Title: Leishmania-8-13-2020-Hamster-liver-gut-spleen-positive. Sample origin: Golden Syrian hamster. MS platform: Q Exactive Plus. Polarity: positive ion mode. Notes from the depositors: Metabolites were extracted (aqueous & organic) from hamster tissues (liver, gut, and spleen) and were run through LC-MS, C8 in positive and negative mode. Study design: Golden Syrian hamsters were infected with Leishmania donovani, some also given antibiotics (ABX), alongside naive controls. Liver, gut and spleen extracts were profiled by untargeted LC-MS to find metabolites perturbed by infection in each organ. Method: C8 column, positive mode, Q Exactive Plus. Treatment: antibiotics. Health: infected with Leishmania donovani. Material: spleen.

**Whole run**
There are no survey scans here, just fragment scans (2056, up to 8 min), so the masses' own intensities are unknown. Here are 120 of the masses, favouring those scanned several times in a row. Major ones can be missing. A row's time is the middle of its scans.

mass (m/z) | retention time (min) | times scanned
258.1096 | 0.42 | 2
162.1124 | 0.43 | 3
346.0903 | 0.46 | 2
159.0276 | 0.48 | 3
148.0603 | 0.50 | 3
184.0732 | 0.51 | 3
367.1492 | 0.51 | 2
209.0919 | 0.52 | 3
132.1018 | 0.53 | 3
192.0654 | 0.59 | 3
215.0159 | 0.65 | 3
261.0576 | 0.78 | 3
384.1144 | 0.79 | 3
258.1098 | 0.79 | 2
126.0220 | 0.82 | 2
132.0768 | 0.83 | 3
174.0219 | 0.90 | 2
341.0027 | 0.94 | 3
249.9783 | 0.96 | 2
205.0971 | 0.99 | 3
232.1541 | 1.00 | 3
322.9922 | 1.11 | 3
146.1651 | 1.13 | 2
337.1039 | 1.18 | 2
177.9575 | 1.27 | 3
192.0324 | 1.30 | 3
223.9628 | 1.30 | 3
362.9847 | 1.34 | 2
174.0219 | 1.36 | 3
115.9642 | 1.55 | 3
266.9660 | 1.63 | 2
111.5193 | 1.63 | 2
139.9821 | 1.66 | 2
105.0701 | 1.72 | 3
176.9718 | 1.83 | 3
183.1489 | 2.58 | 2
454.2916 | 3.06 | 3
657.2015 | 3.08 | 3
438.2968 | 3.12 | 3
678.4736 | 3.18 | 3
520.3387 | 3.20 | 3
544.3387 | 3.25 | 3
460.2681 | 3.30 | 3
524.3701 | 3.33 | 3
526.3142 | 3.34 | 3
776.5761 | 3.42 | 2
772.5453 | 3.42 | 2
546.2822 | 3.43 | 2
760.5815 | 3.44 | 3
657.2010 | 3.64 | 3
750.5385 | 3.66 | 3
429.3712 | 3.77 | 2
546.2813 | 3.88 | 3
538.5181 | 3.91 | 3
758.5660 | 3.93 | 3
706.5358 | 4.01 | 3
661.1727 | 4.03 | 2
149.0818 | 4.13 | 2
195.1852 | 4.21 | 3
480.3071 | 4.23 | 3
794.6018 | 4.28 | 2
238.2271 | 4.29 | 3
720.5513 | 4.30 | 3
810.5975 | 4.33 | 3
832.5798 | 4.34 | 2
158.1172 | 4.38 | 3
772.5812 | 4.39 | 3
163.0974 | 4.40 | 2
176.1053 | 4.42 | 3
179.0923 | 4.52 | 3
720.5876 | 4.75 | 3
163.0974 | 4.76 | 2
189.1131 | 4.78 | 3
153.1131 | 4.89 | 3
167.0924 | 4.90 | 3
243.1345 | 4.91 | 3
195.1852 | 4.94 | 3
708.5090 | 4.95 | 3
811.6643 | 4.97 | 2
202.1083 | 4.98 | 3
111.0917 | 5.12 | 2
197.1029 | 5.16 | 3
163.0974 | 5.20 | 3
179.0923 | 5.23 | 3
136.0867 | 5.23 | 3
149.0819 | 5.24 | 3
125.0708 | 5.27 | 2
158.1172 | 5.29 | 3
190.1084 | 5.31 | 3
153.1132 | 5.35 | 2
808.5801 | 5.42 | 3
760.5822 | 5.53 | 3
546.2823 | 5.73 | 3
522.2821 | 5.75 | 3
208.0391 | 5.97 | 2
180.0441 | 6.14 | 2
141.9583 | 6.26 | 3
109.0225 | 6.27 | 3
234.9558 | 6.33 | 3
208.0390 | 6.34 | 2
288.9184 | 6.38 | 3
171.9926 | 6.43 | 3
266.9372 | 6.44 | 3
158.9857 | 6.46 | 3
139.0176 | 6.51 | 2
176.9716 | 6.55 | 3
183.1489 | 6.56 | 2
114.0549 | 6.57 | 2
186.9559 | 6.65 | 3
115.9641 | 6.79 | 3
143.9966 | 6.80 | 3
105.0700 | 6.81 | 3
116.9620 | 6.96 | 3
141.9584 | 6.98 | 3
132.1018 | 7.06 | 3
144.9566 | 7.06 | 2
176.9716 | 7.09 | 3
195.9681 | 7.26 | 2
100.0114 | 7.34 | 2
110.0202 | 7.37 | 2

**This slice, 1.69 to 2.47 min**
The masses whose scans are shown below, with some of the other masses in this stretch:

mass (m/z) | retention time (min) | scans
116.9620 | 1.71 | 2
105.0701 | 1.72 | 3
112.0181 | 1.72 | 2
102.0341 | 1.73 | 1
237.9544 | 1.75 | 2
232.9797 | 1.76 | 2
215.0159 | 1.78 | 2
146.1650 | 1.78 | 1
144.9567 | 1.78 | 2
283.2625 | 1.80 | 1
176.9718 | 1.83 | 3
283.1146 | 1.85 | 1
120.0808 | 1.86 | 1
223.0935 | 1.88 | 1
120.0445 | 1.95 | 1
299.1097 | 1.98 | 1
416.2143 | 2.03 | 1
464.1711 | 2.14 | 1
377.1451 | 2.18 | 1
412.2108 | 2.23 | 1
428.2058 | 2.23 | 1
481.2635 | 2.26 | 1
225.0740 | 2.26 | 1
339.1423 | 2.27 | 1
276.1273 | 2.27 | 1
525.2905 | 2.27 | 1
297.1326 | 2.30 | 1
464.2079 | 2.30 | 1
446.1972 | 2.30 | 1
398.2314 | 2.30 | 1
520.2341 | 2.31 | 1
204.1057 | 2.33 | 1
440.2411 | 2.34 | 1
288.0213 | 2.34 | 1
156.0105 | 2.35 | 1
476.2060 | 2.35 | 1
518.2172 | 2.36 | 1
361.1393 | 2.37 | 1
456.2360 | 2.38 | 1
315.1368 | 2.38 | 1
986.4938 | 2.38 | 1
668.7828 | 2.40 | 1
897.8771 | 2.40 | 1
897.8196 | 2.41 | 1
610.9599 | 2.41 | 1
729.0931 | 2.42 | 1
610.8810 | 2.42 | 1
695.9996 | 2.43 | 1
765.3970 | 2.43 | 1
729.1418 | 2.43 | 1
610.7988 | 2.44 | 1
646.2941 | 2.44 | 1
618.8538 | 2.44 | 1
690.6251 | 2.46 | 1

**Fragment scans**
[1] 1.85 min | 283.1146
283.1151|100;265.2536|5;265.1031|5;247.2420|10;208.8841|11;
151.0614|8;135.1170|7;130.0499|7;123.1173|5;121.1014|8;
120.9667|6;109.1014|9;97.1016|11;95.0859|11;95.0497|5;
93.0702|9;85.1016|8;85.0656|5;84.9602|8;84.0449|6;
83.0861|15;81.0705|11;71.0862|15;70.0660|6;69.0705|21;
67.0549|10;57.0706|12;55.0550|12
Low-mass fragments fit 130.0499 C5H8NO3+, 123.1173 C9H15+, 121.1014 C9H13+, 109.1014 C8H13+, 97.1016 C7H13+, 95.0859 C7H11+, 95.0497 C6H7O+, 93.0702 C7H9+, 85.1016 C6H13+, 85.0656 C5H9O+, 84.0449 C4H6NO+, 83.0861 C6H11+, 81.0705 C6H9+, 71.0862 C5H11+, 70.0660 C4H8N+, 69.0705 C5H9+, 67.0549 C5H7+, 57.0706 C4H9+, 55.0550 C4H7+. Commonly read as 84.0449 (glutamate or glutamine fragment), 70.0660 (proline immonium), though other structures fit.

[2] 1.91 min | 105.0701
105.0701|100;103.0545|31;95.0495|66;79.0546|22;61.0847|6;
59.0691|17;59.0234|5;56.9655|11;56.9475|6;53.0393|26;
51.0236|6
Composition C8H9+; not identified further.

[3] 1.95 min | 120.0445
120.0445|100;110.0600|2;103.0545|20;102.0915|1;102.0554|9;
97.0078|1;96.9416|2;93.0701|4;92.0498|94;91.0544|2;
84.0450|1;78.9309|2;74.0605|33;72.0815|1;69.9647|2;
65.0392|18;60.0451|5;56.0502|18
[M+H-H2O]+ of C7H7NO2, probably 2-Aminobenzoic acid, Nc1ccccc1C(=O)O.
Possible structures for C7H7NO2 [M+H-H2O]+ (probability): 2-Aminobenzoic acid, Nc1ccccc1C(=O)O (0.85); none of these (0.15)
Peak assignments: 120.0445 precursor; 92.0498 C6H6N+; 65.0392 C5H5+

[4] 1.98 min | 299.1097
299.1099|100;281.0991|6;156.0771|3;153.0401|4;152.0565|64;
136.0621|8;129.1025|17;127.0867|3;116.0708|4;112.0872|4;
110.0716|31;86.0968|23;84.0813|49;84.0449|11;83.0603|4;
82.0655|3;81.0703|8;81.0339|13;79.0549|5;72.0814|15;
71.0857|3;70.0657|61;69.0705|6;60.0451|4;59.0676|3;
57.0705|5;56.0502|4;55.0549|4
Ranked ion formulas (unconfirmed): C10H15N6O5+, score 0.61. The first would be C10H14N6O5 as [M+H]+. If C10H15N6O5+: peaks explained: 281.0991 C10H13N6O4+, 156.0771 C6H10N3O2+, 136.0621 C5H6N5+, 129.1025 C6H13N2O+, 127.0867 C6H11N2O+, 116.0708 C5H10NO2+, 112.0872 C5H10N3+, 110.0716 C5H8N3+, 86.0968 C5H12N+, 84.0813 C5H10N+, 84.0449 C4H6NO+, 83.0603 C4H7N2+, 82.0655 C5H8N+, 81.0703 C6H9+, 81.0339 C5H5O+, 79.0549 C6H7+, 72.0814 C4H10N+, 71.0857 C5H11+, 70.0657 C4H8N+, 69.0705 C5H9+, 60.0451 C2H6NO+, 57.0705 C4H9+, 56.0502 C3H6N+, 55.0549 C4H7+.

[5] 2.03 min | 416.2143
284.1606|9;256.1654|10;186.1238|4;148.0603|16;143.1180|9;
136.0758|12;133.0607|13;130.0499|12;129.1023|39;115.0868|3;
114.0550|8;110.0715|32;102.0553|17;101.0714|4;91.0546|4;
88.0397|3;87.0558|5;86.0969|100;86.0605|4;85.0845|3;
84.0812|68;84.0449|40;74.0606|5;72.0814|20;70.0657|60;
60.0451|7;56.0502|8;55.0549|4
Low-mass fragments fit 130.0499 C5H8NO3+, 114.0550 C5H8NO2+, 110.0715 C5H8N3+, 102.0553 C4H8NO2+, 87.0558 C3H7N2O+, 86.0969 C5H12N+, 84.0812 C5H10N+, 84.0449 C4H6NO+, 72.0814 C4H10N+, 70.0657 C4H8N+, 60.0451 C2H6NO+, 56.0502 C3H6N+. Commonly read as 110.0715 (histidine immonium), 86.0969 (leucine or isoleucine immonium), 84.0812 (lysine or pipecolate immonium), though other structures fit.

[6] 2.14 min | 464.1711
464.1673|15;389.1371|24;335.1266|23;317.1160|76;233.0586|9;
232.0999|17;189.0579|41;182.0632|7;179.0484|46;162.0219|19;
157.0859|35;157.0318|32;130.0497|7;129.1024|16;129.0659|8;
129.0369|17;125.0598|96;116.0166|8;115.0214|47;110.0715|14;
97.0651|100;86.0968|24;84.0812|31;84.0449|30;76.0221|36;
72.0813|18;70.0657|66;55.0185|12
Ion formula probably C18H30N3O9S+.
Peak assignments: 464.1673 precursor; 389.1371 C16H25N2O7S+; 335.1266 C13H23N2O6S+; 317.1160 C13H21N2O5S+; 189.0579 C8H13O3S+; 182.0632 C9H12NOS+; 179.0484 C5H11N2O3S+; 162.0219 C5H8NO3S+; 157.0859 C8H13O3+; 157.0318 C7H9O2S+; 130.0497 C5H8NO3+; 129.1024 C6H13N2O+; 129.0659 C5H9N2O2+; 129.0369 C6H9OS+; 125.0598 C7H9O2+; 116.0166 C4H6NOS+; 115.0214 C5H7OS+; 110.0715 C5H8N3+; 97.0651 C6H9O+; 86.0968 C5H12N+; 84.0812 C5H10N+; 84.0449 C4H6NO+; 76.0221 C2H6NS+; 72.0813 C4H10N+; 70.0657 C4H8N+; 55.0185 C3H3O+

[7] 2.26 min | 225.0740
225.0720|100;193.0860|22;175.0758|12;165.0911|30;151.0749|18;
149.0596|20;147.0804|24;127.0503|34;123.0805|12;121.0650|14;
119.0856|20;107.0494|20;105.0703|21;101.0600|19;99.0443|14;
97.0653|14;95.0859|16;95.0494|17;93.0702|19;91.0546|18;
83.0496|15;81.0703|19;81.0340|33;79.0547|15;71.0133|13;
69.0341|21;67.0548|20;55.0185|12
Neutral losses: C2H2O3 to 151.0749. Low-mass fragments fit 119.0856 C9H11+, 101.0600 C5H9O2+, 99.0443 C5H7O2+, 97.0653 C6H9O+, 95.0859 C7H11+, 95.0494 C6H7O+, 93.0702 C7H9+, 83.0496 C5H7O+, 81.0703 C6H9+, 81.0340 C5H5O+, 79.0547 C6H7+, 71.0133 C3H3O2+, 69.0341 C4H5O+, 67.0548 C5H7+, 55.0185 C3H3O+.

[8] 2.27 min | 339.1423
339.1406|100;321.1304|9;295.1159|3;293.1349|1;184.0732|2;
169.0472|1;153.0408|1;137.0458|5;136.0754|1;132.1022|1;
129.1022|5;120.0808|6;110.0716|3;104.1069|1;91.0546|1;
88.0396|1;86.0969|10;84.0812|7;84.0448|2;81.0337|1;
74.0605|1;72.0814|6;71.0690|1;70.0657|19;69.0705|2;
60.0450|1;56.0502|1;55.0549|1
Low-mass fragments fit 132.1022 C6H14NO2+, 120.0808 C8H10N+, 110.0716 C5H8N3+, 91.0546 C7H7+, 88.0396 C3H6NO2+, 86.0969 C5H12N+, 84.0812 C5H10N+, 84.0448 C4H6NO+, 72.0814 C4H10N+, 70.0657 C4H8N+, 69.0705 C5H9+, 56.0502 C3H6N+, 55.0549 C4H7+. Commonly read as 120.0808 (phenylalanine immonium), 110.0716 (histidine immonium), 84.0812 (lysine or pipecolate immonium), though other structures fit.

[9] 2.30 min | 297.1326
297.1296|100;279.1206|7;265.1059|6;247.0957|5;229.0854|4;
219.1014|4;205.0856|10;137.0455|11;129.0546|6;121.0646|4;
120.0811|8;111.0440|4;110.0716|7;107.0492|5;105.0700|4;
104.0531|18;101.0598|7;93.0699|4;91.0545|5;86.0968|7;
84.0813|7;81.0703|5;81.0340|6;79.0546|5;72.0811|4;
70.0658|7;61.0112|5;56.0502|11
Low-mass fragments fit 120.0811 C8H10N+, 110.0716 C5H8N3+, 105.0700 C8H9+, 93.0699 C7H9+, 91.0545 C7H7+, 86.0968 C5H12N+, 84.0813 C5H10N+, 81.0703 C6H9+, 81.0340 C5H5O+, 79.0546 C6H7+, 72.0811 C4H10N+, 70.0658 C4H8N+, 56.0502 C3H6N+. Commonly read as 120.0811 (phenylalanine immonium), 110.0716 (histidine immonium), 91.0545 (benzyl or tropylium), though other structures fit.

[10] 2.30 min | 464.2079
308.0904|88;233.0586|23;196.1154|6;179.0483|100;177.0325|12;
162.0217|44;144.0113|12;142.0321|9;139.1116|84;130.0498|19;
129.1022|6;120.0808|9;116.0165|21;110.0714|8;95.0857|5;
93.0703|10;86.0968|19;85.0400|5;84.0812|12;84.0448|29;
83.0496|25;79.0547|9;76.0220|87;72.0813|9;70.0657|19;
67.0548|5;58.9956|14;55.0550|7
[M+H]+ of C19H33N3O8S; probably 4-hydroxynonenal glutathione, CCCCCC(O)C(CC=O)SCC(NC(=O)CCC(N)C(=O)O)C(=O)NCC(=O)O or a near isomer. Class: Carboxylic acids and derivatives.
Peak assignments: 308.0904 C10H18N3O6S+; 196.1154 C11H18NS+; 144.0113 C5H6NO2S+; 142.0321 C6H8NOS+; 139.1116 C9H15O+; 130.0498 C5H8NO3+; 129.1022 C6H13N2O+; 120.0808 C8H10N+; 116.0165 C4H6NOS+; 110.0714 C5H8N3+; 95.0857 C7H11+; 93.0703 C7H9+; 86.0968 C5H12N+; 85.0400 C3H5N2O+; 84.0812 C5H10N+; 84.0448 C4H6NO+; 83.0496 C5H7O+; 79.0547 C6H7+; 76.0220 C2H6NS+; 72.0813 C4H10N+; 70.0657 C4H8N+; 67.0548 C5H7+; 58.9956 C2H3S+; 55.0550 C4H7+

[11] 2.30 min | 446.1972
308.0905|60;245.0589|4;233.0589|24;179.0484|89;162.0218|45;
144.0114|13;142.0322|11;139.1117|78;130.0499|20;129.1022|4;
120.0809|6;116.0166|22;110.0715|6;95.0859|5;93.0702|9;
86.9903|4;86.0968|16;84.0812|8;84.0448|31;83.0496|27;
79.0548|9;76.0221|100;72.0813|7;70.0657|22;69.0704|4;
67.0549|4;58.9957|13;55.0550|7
Elutes with scan 10, and together they fit one molecule, C19H33N3O8S, as [M+H]+ there and [M+H-H2O]+ here. That would make the ion C19H32N3O7S+.
Possible structures (probability): CCCCCCC=CC(=O)NC(CCC(=O)NC(CS)C(=O)NCC(=O)O)C(=O)O as [M+H]+ (0.15); CCCCC=CC(CC=O)SCC(NC(=O)CCC(N)C(=O)O)C(=O)NCC(=O)O as [M+H]+ (0.11); GSHNA, CCCCCC1OC(O)CC1SCC(NC(=O)CCC(N)C(=O)O)C(=O)NCC(=O)O as [M+H-H2O]+ (0.05); 4-hydroxynonenal glutathione, CCCCCC(O)C(CC=O)SCC(NC(=O)CCC(N)C(=O)O)C(=O)NCC(=O)O as [M+H-H2O]+ (0.04); none of these (0.65)
Peak assignments: 308.0905 C10H18N3O6S+; 162.0218 C5H8NO3S+; 144.0114 C5H6NO2S+; 142.0322 C6H8NOS+; 139.1117 C9H15O+; 130.0499 C5H8NO3+; 129.1022 C6H13N2O+; 120.0809 C8H10N+; 116.0166 C4H6NOS+; 110.0715 C5H8N3+; 95.0859 C7H11+; 93.0702 C7H9+; 86.9903 C3H3OS+; 86.0968 C5H12N+; 84.0812 C5H10N+; 84.0448 C4H6NO+; 83.0496 C5H7O+; 79.0548 C6H7+; 76.0221 C2H6NS+; 72.0813 C4H10N+; 70.0657 C4H8N+; 69.0704 C5H9+; 67.0549 C5H7+; 58.9957 C2H3S+; 55.0550 C4H7+

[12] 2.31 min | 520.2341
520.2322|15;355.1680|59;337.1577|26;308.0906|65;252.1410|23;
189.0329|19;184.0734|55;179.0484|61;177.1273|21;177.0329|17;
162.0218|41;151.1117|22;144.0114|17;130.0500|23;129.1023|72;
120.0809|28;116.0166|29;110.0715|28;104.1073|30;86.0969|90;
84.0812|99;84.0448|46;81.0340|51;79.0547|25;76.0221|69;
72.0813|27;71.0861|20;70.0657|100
Low-mass fragments fit 130.0500 C5H8NO3+, 120.0809 C8H10N+, 110.0715 C5H8N3+, 104.1073 C5H14NO+, 86.0969 C5H12N+, 84.0812 C5H10N+, 84.0448 C4H6NO+, 81.0340 C5H5O+, 79.0547 C6H7+, 72.0813 C4H10N+, 71.0861 C5H11+, 70.0657 C4H8N+. Commonly read as 120.0809 (phenylalanine immonium), 110.0715 (histidine immonium), 104.1073 (choline), though other structures fit.

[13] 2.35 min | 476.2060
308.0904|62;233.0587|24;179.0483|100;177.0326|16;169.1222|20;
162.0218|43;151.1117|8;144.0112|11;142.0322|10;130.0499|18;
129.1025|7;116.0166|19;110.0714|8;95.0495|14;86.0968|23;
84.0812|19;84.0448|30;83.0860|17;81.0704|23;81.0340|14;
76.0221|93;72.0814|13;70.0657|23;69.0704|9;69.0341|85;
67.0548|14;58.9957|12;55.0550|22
Ion formula probably C20H34N3O8S+. Class: Carboxylic acids and derivatives.
Possible structures for C20H33N3O8S [M+H]+ (probability): CCCCCC1OC1C(CC=O)SCC(NC(=O)CCC(N)C(=O)O)C(=O)NCC(=O)O (in silico) (0.07); CCCCCC(O)C(C=CC=O)SCC(NC(=O)CCC(N)C(=O)O)C(=O)NCC(=O)O (in silico) (0.04); none of these (0.89)
Peak assignments: 308.0904 C10H18N3O6S+; 169.1222 C10H17O2+; 151.1117 C10H15O+; 144.0112 C5H6NO2S+; 142.0322 C6H8NOS+; 130.0499 C5H8NO3+; 129.1025 C6H13N2O+; 116.0166 C4H6NOS+; 110.0714 C5H8N3+; 95.0495 C6H7O+; 86.0968 C5H12N+; 84.0812 C5H10N+; 84.0448 C4H6NO+; 83.0860 C6H11+; 81.0704 C6H9+; 81.0340 C5H5O+; 76.0221 C2H6NS+; 72.0814 C4H10N+; 70.0657 C4H8N+; 69.0704 C5H9+; 69.0341 C4H5O+; 67.0548 C5H7+; 58.9957 C2H3S+; 55.0550 C4H7+

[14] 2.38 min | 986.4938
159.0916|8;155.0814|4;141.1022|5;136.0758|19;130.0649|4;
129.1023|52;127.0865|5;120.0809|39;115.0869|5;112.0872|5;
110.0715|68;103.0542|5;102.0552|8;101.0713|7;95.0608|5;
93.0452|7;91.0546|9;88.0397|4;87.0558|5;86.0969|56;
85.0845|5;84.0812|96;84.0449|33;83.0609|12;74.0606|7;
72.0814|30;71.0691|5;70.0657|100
Low-mass fragments fit 159.0916 C10H11N2+, 120.0809 C8H10N+, 112.0872 C5H10N3+, 110.0715 C5H8N3+, 102.0552 C4H8NO2+, 101.0713 C4H9N2O+, 93.0452 C5H5N2+, 91.0546 C7H7+, 87.0558 C3H7N2O+, 86.0969 C5H12N+, 84.0812 C5H10N+, 84.0449 C4H6NO+, 83.0609 C4H7N2+, 74.0606 C3H8NO+, 72.0814 C4H10N+, 70.0657 C4H8N+. Commonly read as 120.0809 (phenylalanine immonium), 110.0715 (histidine immonium), 86.0969 (leucine or isoleucine immonium), though other structures fit.

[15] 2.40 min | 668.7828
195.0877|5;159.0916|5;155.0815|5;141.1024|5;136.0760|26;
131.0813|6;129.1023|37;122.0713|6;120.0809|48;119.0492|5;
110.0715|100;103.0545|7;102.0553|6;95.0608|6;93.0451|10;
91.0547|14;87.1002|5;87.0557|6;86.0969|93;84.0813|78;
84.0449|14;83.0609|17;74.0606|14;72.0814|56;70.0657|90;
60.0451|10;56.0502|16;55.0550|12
Low-mass fragments fit 159.0916 C10H11N2+, 131.0813 C5H11N2O2+, 122.0713 C6H8N3+, 120.0809 C8H10N+, 110.0715 C5H8N3+, 103.0545 C8H7+, 102.0553 C4H8NO2+, 95.0608 C5H7N2+, 93.0451 C5H5N2+, 91.0547 C7H7+, 87.0557 C3H7N2O+, 86.0969 C5H12N+, 84.0813 C5H10N+, 84.0449 C4H6NO+, 83.0609 C4H7N2+, 74.0606 C3H8NO+, 72.0814 C4H10N+, 70.0657 C4H8N+, 60.0451 C2H6NO+, 56.0502 C3H6N+, 55.0550 C4H7+. Commonly read as 120.0809 (phenylalanine immonium), 110.0715 (histidine immonium), 86.0969 (leucine or isoleucine immonium), though other structures fit.

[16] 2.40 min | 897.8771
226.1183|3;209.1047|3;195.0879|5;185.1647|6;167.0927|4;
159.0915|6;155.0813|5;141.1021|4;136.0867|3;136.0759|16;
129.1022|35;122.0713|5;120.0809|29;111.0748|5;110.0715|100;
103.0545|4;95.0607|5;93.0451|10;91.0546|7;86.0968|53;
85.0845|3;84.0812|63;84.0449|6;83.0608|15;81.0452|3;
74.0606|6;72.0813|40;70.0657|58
Low-mass fragments fit 159.0915 C10H11N2+, 122.0713 C6H8N3+, 120.0809 C8H10N+, 110.0715 C5H8N3+, 93.0451 C5H5N2+, 91.0546 C7H7+, 86.0968 C5H12N+, 84.0812 C5H10N+, 84.0449 C4H6NO+, 83.0608 C4H7N2+, 74.0606 C3H8NO+, 72.0813 C4H10N+, 70.0657 C4H8N+. Commonly read as 120.0809 (phenylalanine immonium), 110.0715 (histidine immonium), 86.0968 (leucine or isoleucine immonium), though other structures fit.

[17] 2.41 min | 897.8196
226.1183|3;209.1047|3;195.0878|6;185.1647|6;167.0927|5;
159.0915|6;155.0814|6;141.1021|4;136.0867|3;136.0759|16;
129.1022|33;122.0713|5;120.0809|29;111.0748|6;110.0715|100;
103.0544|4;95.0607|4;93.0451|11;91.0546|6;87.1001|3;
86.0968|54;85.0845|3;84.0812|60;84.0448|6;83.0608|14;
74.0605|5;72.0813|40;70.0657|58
Low-mass fragments fit 159.0915 C10H11N2+, 122.0713 C6H8N3+, 120.0809 C8H10N+, 110.0715 C5H8N3+, 93.0451 C5H5N2+, 91.0546 C7H7+, 86.0968 C5H12N+, 84.0812 C5H10N+, 84.0448 C4H6NO+, 83.0608 C4H7N2+, 74.0605 C3H8NO+, 72.0813 C4H10N+, 70.0657 C4H8N+. Commonly read as 120.0809 (phenylalanine immonium), 110.0715 (histidine immonium), 86.0968 (leucine or isoleucine immonium), though other structures fit.

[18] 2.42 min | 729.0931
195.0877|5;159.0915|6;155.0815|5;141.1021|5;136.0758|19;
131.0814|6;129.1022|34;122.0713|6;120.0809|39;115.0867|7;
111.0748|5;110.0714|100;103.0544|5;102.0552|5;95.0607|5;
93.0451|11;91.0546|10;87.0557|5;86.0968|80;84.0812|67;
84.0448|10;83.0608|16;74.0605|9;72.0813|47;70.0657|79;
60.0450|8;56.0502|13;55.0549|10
Low-mass fragments fit 159.0915 C10H11N2+, 131.0814 C5H11N2O2+, 122.0713 C6H8N3+, 120.0809 C8H10N+, 115.0867 C5H11N2O+, 110.0714 C5H8N3+, 93.0451 C5H5N2+, 91.0546 C7H7+, 86.0968 C5H12N+, 84.0812 C5H10N+, 84.0448 C4H6NO+, 83.0608 C4H7N2+, 74.0605 C3H8NO+, 72.0813 C4H10N+, 70.0657 C4H8N+, 60.0450 C2H6NO+, 56.0502 C3H6N+, 55.0549 C4H7+. Commonly read as 120.0809 (phenylalanine immonium), 110.0714 (histidine immonium), 86.0968 (leucine or isoleucine immonium), though other structures fit.

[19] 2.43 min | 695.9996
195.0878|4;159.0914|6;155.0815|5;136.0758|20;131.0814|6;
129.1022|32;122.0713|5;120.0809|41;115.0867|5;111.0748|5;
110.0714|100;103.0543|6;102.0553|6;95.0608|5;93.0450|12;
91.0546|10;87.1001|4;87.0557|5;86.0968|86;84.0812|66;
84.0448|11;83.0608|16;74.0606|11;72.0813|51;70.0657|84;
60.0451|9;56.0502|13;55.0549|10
Low-mass fragments fit 159.0914 C10H11N2+, 131.0814 C5H11N2O2+, 122.0713 C6H8N3+, 120.0809 C8H10N+, 115.0867 C5H11N2O+, 110.0714 C5H8N3+, 103.0543 C8H7+, 102.0553 C4H8NO2+, 93.0450 C5H5N2+, 91.0546 C7H7+, 87.0557 C3H7N2O+, 86.0968 C5H12N+, 84.0812 C5H10N+, 84.0448 C4H6NO+, 83.0608 C4H7N2+, 74.0606 C3H8NO+, 72.0813 C4H10N+, 70.0657 C4H8N+, 60.0451 C2H6NO+, 56.0502 C3H6N+, 55.0549 C4H7+. Commonly read as 120.0809 (phenylalanine immonium), 110.0714 (histidine immonium), 86.0968 (leucine or isoleucine immonium), though other structures fit.

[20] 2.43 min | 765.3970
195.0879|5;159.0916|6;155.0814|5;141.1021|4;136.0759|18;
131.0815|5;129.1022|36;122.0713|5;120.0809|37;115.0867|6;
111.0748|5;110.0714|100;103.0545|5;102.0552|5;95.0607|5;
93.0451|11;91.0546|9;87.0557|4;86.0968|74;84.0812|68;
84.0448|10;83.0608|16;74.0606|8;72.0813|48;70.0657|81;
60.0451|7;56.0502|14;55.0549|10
Low-mass fragments fit 159.0916 C10H11N2+, 122.0713 C6H8N3+, 120.0809 C8H10N+, 115.0867 C5H11N2O+, 110.0714 C5H8N3+, 103.0545 C8H7+, 95.0607 C5H7N2+, 93.0451 C5H5N2+, 91.0546 C7H7+, 86.0968 C5H12N+, 84.0812 C5H10N+, 84.0448 C4H6NO+, 83.0608 C4H7N2+, 74.0606 C3H8NO+, 72.0813 C4H10N+, 70.0657 C4H8N+, 60.0451 C2H6NO+, 56.0502 C3H6N+, 55.0549 C4H7+. Commonly read as 120.0809 (phenylalanine immonium), 110.0714 (histidine immonium), 86.0968 (leucine or isoleucine immonium), though other structures fit.

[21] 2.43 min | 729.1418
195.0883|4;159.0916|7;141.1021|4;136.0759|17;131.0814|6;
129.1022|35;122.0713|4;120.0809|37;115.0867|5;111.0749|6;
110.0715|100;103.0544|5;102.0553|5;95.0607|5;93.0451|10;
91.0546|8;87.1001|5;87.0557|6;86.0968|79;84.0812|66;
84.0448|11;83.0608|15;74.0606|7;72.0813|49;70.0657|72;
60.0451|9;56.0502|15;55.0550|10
Ranked ion formulas (unconfirmed): C20H33N4O25+, score 0.32. Low-mass fragments fit 159.0916 C10H11N2+, 131.0814 C5H11N2O2+, 120.0809 C8H10N+, 115.0867 C5H11N2O+, 110.0715 C5H8N3+, 103.0544 C8H7+, 95.0607 C5H7N2+, 93.0451 C5H5N2+, 91.0546 C7H7+, 87.0557 C3H7N2O+, 86.0968 C5H12N+, 84.0812 C5H10N+, 84.0448 C4H6NO+, 83.0608 C4H7N2+, 74.0606 C3H8NO+, 72.0813 C4H10N+, 70.0657 C4H8N+, 60.0451 C2H6NO+, 56.0502 C3H6N+, 55.0550 C4H7+. Commonly read as 120.0809 (phenylalanine immonium), 110.0715 (histidine immonium), 86.0968 (leucine or isoleucine immonium), though other structures fit.

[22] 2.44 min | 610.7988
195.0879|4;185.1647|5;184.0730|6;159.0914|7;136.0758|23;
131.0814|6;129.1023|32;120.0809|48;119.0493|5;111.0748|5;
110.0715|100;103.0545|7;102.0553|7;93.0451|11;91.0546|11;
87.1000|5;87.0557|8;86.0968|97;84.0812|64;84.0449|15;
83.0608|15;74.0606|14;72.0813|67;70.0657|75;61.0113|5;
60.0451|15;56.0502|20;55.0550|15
Low-mass fragments fit 159.0914 C10H11N2+, 131.0814 C5H11N2O2+, 120.0809 C8H10N+, 110.0715 C5H8N3+, 103.0545 C8H7+, 102.0553 C4H8NO2+, 93.0451 C5H5N2+, 91.0546 C7H7+, 87.0557 C3H7N2O+, 86.0968 C5H12N+, 84.0812 C5H10N+, 84.0449 C4H6NO+, 83.0608 C4H7N2+, 74.0606 C3H8NO+, 72.0813 C4H10N+, 70.0657 C4H8N+, 60.0451 C2H6NO+, 56.0502 C3H6N+, 55.0550 C4H7+. Commonly read as 120.0809 (phenylalanine immonium), 110.0715 (histidine immonium), 84.0812 (lysine or pipecolate immonium), though other structures fit.

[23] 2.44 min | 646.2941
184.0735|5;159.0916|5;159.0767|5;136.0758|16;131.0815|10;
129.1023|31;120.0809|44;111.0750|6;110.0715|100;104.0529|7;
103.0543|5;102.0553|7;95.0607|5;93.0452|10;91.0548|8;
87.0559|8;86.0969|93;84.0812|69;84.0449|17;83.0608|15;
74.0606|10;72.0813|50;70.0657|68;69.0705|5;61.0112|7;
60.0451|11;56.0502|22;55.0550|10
Low-mass fragments fit 159.0916 C10H11N2+, 131.0815 C5H11N2O2+, 120.0809 C8H10N+, 110.0715 C5H8N3+, 103.0543 C8H7+, 102.0553 C4H8NO2+, 95.0607 C5H7N2+, 93.0452 C5H5N2+, 91.0548 C7H7+, 87.0559 C3H7N2O+, 86.0969 C5H12N+, 84.0812 C5H10N+, 84.0449 C4H6NO+, 83.0608 C4H7N2+, 74.0606 C3H8NO+, 72.0813 C4H10N+, 70.0657 C4H8N+, 69.0705 C5H9+, 60.0451 C2H6NO+, 56.0502 C3H6N+, 55.0550 C4H7+. Commonly read as 120.0809 (phenylalanine immonium), 110.0715 (histidine immonium), 84.0812 (lysine or pipecolate immonium), though other structures fit.

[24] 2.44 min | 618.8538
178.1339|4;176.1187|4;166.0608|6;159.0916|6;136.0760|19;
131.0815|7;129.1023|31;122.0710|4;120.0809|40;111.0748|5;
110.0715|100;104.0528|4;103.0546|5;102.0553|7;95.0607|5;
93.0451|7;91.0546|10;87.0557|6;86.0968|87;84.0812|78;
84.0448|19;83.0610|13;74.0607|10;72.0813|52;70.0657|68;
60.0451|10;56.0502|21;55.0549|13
Low-mass fragments fit 159.0916 C10H11N2+, 131.0815 C5H11N2O2+, 120.0809 C8H10N+, 110.0715 C5H8N3+, 102.0553 C4H8NO2+, 93.0451 C5H5N2+, 91.0546 C7H7+, 87.0557 C3H7N2O+, 86.0968 C5H12N+, 84.0812 C5H10N+, 84.0448 C4H6NO+, 83.0610 C4H7N2+, 74.0607 C3H8NO+, 72.0813 C4H10N+, 70.0657 C4H8N+, 60.0451 C2H6NO+, 56.0502 C3H6N+, 55.0549 C4H7+. Commonly read as 120.0809 (phenylalanine immonium), 110.0715 (histidine immonium), 86.0968 (leucine or isoleucine immonium), though other structures fit.

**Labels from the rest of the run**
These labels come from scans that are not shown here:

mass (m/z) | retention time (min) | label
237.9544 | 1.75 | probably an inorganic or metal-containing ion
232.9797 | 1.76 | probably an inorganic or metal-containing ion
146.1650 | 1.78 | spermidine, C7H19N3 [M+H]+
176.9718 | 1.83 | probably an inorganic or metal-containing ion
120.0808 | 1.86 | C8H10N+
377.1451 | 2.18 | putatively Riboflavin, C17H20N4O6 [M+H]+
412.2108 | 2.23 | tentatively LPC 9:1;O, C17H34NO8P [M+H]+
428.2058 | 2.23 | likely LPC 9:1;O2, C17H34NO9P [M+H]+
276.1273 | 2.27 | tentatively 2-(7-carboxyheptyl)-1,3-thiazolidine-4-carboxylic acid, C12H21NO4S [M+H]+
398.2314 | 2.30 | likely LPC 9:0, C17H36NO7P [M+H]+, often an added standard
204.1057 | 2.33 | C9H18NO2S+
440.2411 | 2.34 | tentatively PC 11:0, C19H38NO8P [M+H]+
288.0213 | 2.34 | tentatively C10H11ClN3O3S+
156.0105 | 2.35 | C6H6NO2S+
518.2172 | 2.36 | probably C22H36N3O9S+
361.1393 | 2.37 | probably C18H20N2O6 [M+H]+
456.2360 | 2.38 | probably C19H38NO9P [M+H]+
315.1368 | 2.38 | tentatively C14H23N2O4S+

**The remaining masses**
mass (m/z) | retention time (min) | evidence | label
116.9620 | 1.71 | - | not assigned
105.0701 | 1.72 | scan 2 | probably C8H9+
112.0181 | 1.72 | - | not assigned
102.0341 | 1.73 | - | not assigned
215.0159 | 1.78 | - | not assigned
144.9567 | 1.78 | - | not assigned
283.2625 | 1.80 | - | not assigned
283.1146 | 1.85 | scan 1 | not assigned
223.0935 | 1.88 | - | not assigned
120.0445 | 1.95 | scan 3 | likely 2-Aminobenzoic acid, C7H7NO2 [M+H-H2O]+
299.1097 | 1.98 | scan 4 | not assigned
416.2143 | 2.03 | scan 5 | not assigned
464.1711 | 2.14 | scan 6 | tentatively C18H30N3O9S+
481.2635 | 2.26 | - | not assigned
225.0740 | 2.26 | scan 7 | not assigned
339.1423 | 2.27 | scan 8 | not assigned
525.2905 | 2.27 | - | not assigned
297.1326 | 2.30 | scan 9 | not assigned
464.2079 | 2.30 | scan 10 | likely 4-hydroxynonenal glutathione or an isomer, C19H33N3O8S [M+H]+
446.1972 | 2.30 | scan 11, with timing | probably [M+H-H2O]+ of the molecule that gives 464.2079 (likely 4-hydroxynonenal glutathione or an isomer)
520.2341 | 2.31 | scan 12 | not assigned
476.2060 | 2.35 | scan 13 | tentatively C20H34N3O8S+
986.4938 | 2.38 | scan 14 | not assigned
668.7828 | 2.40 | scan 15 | not assigned
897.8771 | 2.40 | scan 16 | not assigned
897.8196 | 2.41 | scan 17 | not assigned
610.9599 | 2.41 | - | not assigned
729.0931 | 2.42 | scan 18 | not assigned
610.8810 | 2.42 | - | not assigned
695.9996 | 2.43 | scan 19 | not assigned
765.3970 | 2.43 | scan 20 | not assigned
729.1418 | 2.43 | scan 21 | not assigned
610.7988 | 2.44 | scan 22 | not assigned
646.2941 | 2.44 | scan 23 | not assigned
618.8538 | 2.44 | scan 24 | not assigned
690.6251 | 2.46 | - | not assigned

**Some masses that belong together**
- At 2.30 min, 2 masses probably come from one molecule, likely 4-hydroxynonenal glutathione or an isomer (C19H33N3O8S): 464.2079 [M+H]+ and 446.1972 [M+H-H2O]+.